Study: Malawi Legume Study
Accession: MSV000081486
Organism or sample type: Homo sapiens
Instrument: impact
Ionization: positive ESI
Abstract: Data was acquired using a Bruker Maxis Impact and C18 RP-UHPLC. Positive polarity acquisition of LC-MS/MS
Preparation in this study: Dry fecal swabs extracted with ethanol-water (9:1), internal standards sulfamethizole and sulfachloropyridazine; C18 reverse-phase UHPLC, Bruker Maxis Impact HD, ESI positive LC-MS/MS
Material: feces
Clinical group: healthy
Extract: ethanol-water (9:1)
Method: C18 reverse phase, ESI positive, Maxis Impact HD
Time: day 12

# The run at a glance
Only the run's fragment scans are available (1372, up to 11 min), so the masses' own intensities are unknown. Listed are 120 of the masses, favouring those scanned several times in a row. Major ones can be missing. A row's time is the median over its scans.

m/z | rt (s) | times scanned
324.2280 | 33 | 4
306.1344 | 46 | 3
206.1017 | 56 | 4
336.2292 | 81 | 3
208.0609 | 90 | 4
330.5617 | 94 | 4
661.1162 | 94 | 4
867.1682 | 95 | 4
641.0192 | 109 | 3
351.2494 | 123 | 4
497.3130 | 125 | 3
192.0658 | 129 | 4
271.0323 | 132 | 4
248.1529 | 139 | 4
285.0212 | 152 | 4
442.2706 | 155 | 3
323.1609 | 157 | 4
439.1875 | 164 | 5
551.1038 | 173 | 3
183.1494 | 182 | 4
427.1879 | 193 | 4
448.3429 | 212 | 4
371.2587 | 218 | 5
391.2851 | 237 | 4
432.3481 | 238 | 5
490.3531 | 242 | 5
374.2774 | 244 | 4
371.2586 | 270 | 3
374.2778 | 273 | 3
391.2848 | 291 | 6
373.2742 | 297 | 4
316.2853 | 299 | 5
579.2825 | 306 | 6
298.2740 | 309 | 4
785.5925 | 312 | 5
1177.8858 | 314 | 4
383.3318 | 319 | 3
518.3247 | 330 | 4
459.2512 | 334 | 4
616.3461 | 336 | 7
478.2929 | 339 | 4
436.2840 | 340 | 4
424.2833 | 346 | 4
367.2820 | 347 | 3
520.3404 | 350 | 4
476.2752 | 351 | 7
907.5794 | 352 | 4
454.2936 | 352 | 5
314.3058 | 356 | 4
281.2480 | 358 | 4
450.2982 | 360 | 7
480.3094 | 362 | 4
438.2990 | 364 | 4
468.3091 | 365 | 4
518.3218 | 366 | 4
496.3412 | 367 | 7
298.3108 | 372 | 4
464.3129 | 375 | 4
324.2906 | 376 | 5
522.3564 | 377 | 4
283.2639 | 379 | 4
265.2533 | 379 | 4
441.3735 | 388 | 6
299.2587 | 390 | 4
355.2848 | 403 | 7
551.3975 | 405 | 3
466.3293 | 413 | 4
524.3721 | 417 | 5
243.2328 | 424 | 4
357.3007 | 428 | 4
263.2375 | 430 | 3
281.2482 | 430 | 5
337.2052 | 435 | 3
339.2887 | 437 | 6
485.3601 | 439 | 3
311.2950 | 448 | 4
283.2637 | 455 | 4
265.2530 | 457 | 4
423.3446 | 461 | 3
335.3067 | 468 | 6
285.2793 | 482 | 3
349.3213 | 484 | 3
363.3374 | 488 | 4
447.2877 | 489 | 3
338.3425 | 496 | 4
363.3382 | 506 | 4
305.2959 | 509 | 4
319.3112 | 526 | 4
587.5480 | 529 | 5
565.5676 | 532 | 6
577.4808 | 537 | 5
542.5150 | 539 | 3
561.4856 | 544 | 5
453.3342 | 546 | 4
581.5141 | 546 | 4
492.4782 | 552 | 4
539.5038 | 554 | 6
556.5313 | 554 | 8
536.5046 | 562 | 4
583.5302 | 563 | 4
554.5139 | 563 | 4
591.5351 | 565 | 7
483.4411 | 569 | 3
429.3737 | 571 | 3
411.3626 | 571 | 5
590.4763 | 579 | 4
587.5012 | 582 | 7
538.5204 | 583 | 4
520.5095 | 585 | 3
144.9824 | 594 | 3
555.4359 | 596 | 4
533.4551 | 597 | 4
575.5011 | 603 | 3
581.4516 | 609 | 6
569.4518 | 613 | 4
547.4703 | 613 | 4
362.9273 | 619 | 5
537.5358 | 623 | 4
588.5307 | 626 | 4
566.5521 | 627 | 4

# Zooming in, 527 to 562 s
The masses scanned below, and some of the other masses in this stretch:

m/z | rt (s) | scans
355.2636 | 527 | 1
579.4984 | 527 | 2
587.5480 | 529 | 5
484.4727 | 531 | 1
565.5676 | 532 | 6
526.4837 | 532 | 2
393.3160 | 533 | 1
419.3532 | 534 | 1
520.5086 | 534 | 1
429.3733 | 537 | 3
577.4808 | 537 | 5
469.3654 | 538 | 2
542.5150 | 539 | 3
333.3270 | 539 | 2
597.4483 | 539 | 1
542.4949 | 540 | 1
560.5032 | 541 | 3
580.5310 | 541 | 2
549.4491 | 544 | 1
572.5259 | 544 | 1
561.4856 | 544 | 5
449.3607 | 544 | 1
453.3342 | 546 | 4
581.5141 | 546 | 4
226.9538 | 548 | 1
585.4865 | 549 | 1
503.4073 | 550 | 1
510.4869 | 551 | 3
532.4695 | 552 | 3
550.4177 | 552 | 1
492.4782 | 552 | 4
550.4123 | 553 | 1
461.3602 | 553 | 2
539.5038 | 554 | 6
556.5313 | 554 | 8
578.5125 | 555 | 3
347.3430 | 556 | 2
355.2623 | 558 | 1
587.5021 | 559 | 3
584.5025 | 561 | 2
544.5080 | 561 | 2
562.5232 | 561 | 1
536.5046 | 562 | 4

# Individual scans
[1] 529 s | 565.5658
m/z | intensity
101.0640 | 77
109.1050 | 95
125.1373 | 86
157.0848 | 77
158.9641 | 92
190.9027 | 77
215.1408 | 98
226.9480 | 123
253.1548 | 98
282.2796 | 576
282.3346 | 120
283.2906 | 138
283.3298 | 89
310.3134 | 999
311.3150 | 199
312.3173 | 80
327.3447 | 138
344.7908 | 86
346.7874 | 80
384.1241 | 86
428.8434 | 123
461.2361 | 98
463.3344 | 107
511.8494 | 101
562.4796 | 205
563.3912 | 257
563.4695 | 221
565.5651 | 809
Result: Ion formula probably C36H73N2O2+. This scan alone may not settle the call.

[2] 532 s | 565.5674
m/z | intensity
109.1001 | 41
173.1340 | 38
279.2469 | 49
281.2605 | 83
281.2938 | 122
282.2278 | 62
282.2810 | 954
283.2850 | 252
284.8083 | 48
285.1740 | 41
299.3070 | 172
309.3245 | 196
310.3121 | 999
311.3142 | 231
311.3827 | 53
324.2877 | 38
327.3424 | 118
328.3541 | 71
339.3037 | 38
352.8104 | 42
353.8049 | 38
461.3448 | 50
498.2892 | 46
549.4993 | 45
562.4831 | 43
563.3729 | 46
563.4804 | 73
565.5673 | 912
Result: Composition C36H73N2O2+; not identified further. This scan alone may not settle the call.

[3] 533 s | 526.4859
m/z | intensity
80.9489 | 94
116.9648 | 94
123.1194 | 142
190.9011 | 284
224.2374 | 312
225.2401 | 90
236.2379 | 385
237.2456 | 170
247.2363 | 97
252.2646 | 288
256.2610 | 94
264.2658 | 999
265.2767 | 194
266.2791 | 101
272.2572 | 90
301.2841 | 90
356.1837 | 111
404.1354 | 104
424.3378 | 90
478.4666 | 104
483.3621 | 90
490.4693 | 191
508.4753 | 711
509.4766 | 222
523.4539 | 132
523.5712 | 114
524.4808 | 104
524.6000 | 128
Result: Composition C32H64NO4+; not identified further. This scan alone may not settle the call. Some main peaks are unassigned, so the spectrum may be mixed.

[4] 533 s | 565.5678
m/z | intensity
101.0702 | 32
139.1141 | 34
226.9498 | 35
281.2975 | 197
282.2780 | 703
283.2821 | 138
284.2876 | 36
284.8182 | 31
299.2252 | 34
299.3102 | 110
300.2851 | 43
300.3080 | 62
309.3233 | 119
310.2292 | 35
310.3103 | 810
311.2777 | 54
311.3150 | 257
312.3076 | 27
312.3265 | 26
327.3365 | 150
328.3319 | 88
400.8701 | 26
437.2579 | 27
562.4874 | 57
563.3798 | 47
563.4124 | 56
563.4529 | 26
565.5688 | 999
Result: [M+H]+ of C36H72N2O2; probably N-[2-(hexadecanoylamino)ethyl]octadecanamide, CCCCCCCCCCCCCCCCCC(=O)NCCNC(=O)CCCCCCCCCCCCCCC or a near isomer. Estimated probability 0.74. Likely class: Fatty Acyls. This scan alone may not settle the call.
Peak formulas, by exact mass:
  282.2780: C18H36NO+
  310.3103: C20H40NO+
  327.3365: C20H43N2O+
  565.5688: precursor

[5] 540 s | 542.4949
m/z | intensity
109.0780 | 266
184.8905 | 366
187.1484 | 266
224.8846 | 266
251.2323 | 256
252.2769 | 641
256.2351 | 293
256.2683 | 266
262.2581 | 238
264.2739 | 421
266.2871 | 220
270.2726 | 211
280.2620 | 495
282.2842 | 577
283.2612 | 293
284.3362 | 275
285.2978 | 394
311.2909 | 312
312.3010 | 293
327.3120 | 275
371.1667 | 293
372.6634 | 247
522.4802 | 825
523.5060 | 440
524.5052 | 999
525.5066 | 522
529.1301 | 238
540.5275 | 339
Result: Ion formula probably C36H64NO2+. Some main peaks are unassigned, so the spectrum may be mixed.

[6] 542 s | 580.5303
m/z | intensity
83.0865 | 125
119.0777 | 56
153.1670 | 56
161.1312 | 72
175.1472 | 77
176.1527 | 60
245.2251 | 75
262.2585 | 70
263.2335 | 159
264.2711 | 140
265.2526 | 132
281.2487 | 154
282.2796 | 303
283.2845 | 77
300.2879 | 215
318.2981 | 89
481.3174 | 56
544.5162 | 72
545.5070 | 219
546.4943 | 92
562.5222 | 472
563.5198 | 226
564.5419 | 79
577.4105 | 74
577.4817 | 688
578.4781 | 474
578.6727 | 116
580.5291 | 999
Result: Ion formula probably C36H70NO4+. This scan alone may not settle the call.

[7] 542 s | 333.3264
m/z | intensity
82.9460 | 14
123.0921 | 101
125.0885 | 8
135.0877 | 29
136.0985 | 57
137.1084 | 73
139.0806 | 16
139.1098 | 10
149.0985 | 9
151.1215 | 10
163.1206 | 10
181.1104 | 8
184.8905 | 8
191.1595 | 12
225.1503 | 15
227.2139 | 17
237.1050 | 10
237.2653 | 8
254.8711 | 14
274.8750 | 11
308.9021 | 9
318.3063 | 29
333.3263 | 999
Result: Composition C22H41N2+; not identified further.

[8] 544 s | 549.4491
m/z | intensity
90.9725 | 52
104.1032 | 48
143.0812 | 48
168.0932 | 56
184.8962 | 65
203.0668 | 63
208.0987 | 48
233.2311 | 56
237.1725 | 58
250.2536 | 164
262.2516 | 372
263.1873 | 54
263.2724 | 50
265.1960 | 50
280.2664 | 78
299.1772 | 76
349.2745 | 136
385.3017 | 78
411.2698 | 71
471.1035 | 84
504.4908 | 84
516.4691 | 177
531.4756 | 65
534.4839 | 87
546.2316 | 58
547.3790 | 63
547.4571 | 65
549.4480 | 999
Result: Ion formula probably C32H62NaO5+. Another ion of the same compound would help confirm this.

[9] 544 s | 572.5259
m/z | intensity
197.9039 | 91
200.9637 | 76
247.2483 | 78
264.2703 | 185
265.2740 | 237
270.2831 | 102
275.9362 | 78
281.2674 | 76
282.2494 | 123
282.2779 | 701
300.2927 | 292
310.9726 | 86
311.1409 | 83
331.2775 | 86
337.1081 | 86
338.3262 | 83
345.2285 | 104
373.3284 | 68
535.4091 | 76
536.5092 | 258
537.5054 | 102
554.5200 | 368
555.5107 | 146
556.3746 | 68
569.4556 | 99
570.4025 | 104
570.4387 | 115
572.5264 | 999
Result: Likely the lipid Cer 34:0;O4 (C34H69NO5, [M+H]+).

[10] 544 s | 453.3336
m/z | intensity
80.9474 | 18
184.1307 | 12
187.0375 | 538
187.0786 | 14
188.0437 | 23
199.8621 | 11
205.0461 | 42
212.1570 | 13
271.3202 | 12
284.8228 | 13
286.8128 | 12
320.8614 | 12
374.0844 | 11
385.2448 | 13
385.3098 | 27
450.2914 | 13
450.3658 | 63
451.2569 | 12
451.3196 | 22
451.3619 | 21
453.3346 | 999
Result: Ion formula probably C28H46NaO3+. This scan alone may not settle the call.

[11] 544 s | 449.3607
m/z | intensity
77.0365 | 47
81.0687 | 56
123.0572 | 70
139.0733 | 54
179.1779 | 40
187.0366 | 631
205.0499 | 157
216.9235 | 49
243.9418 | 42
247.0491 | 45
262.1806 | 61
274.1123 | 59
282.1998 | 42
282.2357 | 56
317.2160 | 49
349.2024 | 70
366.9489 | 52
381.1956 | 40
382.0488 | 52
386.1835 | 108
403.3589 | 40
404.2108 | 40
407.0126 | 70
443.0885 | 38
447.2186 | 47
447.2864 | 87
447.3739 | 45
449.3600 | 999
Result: Ion formula probably C26H50NaO4+. Another ion of the same compound would help confirm this.

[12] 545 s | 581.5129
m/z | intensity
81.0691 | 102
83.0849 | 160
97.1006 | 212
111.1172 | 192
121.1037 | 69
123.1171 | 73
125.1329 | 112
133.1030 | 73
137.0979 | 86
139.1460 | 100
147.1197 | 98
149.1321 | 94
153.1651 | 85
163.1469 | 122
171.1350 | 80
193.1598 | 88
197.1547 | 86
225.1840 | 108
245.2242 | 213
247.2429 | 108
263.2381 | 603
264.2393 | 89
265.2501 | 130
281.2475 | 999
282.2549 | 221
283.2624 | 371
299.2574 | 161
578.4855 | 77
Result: Tentatively 12-[(Z,12R)-12-hydroxyoctadec-9-enoyl]oxyoctadecanoic acid, CCCCCCC(O)CC=CCCCCCCCC(=O)OC(CCCCCC)CCCCCCCCCCC(=O)O or a related isomer (C36H68O5, [M+H]+). Estimated probability 0.51. Likely class: Fatty Acyls.
Possible structures for C36H68O5 [M+H]+ (probability):
  12-[(Z,12R)-12-hydroxyoctadec-9-enoyl]oxyoctadecanoic acid, CCCCCCC(O)CC=CCCCCCCCC(=O)OC(CCCCCC)CCCCCCCCCCC(=O)O (0.24)
  something else (0.76)
Peak formulas, by exact mass:
  81.0691: C6H9+
  83.0849: C6H11+
  97.1006: C7H13+
  111.1172: C8H15+
  123.1171: C9H15+
  125.1329: C9H17+
  149.1321: C11H17+
  163.1469: C12H19+
  225.1840: C14H25O2+
  281.2475: C18H33O2+
  283.2624: C18H35O2+
  299.2574: C18H35O3+

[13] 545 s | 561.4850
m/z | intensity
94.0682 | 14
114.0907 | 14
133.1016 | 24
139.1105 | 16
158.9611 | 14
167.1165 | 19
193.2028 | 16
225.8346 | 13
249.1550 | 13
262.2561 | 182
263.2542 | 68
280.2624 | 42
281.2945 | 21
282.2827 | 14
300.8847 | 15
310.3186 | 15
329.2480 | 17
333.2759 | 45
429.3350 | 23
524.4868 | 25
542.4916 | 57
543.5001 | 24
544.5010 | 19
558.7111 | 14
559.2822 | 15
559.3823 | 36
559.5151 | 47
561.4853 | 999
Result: Composition C34H66NaO4+; not identified further. Another ion of the same compound would help confirm this.

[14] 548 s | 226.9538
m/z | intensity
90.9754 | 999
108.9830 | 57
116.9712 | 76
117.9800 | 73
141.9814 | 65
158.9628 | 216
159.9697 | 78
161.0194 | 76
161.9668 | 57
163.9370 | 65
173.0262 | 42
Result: Likely salt cluster ion. Estimated probability 0.80.

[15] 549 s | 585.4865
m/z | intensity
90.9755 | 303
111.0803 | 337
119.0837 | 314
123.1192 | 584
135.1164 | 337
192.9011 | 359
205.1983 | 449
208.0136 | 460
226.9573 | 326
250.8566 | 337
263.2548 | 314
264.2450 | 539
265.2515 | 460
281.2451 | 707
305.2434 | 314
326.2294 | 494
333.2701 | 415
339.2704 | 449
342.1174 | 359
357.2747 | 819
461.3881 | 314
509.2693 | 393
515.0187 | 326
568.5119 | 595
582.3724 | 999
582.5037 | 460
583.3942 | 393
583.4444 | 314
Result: Small ions: 135.1164 C10H15+, 111.0803 C7H11O+.

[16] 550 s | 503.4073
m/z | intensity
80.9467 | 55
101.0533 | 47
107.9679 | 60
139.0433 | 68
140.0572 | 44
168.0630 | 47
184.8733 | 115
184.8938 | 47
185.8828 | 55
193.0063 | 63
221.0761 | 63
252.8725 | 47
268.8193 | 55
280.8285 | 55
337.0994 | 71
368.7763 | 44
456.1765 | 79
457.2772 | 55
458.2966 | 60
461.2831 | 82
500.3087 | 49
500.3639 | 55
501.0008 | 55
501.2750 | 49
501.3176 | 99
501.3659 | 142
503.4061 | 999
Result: Composition C30H56NaO4+; not identified further. Another ion of the same compound would help confirm this.

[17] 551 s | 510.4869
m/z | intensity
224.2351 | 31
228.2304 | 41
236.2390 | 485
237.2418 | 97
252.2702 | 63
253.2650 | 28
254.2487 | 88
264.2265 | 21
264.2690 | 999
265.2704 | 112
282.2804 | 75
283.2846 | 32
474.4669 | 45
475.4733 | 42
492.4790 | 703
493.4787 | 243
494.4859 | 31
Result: Lipid: Cer 18:1;O2/14:0 (C32H63NO3, [M+H]+).
Peak formulas, by exact mass:
  264.2690: C18H34N+
  474.4669: C32H60NO+
  492.4790: C32H62NO2+

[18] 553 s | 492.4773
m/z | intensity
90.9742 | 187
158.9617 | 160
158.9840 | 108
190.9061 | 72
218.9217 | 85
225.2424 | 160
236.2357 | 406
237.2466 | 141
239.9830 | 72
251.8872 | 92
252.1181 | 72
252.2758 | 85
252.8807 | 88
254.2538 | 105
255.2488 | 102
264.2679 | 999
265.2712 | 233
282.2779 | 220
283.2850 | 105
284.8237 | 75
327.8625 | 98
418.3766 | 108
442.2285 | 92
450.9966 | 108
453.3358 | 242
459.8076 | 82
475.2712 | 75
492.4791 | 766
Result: Comes out with scan 17, and the two masses fit one molecule, C32H63NO3, as [M+H]+ there and [M+H-H2O]+ here. So this ion is probably C32H62NO2+.

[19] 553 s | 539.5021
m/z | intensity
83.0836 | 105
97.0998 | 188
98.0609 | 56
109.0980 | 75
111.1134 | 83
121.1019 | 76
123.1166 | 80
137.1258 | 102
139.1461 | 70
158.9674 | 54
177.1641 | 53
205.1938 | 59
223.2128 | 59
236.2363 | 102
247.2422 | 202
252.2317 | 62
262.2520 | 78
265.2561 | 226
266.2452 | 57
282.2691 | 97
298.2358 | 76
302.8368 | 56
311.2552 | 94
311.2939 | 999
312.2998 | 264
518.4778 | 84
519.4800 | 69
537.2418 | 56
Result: Ion formula probably C34H67O4+. This scan alone may not settle the call. Estimated probability 0.85.
Peak formulas, by exact mass:
  121.1019: C9H13+
  123.1166: C9H15+
  177.1641: C13H21+
  205.1938: C15H25+
  247.2422: C18H31+
  311.2939: C20H39O2+

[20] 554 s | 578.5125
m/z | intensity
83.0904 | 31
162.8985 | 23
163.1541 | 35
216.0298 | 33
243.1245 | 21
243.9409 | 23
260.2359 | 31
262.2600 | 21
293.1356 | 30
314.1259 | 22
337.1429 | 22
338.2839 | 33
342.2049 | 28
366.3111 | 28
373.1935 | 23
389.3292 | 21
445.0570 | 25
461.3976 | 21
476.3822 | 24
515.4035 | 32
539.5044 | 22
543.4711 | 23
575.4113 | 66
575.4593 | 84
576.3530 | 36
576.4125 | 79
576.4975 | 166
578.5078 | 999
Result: Composition C34H69NNaO4+; not identified further. Another ion of the same compound would help confirm this.

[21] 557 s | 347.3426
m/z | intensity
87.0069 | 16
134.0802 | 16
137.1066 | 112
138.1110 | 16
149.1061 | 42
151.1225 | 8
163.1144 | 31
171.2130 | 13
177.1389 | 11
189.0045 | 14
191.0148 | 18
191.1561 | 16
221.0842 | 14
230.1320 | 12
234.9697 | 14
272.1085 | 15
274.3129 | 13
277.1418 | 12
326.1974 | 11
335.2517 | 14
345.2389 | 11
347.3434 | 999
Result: Ion formula probably C23H43N2+. This scan alone may not settle the call.

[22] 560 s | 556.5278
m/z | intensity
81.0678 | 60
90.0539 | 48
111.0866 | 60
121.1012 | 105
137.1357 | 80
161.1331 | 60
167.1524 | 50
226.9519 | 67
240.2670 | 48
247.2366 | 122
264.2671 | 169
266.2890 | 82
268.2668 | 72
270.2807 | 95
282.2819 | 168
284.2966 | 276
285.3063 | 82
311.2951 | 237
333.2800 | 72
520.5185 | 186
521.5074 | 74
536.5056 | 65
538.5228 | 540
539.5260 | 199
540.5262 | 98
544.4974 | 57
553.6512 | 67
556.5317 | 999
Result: Composition C34H70NO4+; not identified further. This scan alone may not settle the call.

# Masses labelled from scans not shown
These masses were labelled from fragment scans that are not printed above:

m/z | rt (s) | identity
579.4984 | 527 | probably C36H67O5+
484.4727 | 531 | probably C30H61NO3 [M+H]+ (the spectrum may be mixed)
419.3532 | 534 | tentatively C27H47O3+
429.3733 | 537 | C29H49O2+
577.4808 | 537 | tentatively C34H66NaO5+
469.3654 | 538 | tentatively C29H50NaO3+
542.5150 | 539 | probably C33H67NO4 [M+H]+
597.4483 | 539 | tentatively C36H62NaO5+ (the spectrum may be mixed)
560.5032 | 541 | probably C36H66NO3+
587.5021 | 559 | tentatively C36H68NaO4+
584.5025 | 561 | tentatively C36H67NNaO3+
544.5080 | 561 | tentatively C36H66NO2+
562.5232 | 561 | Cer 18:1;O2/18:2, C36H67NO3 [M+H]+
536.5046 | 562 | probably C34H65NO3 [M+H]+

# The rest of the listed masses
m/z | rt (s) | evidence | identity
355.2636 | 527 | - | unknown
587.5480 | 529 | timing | probably [M+Na]+ of the molecule that gives 565.5676 (likely N-[2-(hexadecanoylamino)ethyl]octadecanamide or an isomer), usually a lab contaminant
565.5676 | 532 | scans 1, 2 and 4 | likely N-[2-(hexadecanoylamino)ethyl]octadecanamide or an isomer, C36H72N2O2 [M+H]+, usually a lab contaminant
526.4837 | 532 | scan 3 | probably C32H64NO4+ (the spectrum may be mixed)
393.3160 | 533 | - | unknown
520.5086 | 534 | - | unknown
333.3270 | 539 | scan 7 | probably C22H41N2+
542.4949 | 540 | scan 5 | tentatively C36H64NO2+ (the spectrum may be mixed)
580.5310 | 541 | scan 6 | tentatively C36H70NO4+
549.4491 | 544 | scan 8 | tentatively C32H62NaO5+
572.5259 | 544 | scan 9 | likely Cer 34:0;O4, C34H69NO5 [M+H]+
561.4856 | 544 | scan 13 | probably C34H66NaO4+
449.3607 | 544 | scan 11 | tentatively C26H50NaO4+
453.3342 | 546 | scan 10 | tentatively C28H46NaO3+
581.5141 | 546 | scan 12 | tentatively 12-[(Z,12R)-12-hydroxyoctadec-9-enoyl]oxyoctadecanoic acid or an isomer, C36H68O5 [M+H]+
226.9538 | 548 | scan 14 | probably a salt cluster ion
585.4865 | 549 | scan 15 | unknown
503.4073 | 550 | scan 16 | probably C30H56NaO4+
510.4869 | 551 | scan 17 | Cer 18:1;O2/14:0, C32H63NO3 [M+H]+
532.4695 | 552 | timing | probably [M+Na]+ of the molecule that gives 510.4869 (Cer 18:1;O2/14:0)
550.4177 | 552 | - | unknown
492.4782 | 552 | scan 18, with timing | probably [M+H-H2O]+ of the molecule that gives 510.4869 (Cer 18:1;O2/14:0)
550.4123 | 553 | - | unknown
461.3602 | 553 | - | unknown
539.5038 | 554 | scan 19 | tentatively C34H67O4+
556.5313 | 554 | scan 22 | probably C34H70NO4+
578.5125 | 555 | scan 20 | probably C34H69NNaO4+
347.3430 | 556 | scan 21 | tentatively C23H43N2+
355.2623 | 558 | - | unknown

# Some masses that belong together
- At 532 s, 2 masses probably come from one molecule, likely N-[2-(hexadecanoylamino)ethyl]octadecanamide or an isomer (C36H72N2O2), usually a lab contaminant: 565.5676 [M+H]+ and 587.5480 [M+Na]+.
- At 551 s, 3 masses probably come from one molecule, Cer 18:1;O2/14:0 (C32H63NO3): 510.4869 [M+H]+, 532.4695 [M+Na]+ and 492.4782 [M+H-H2O]+.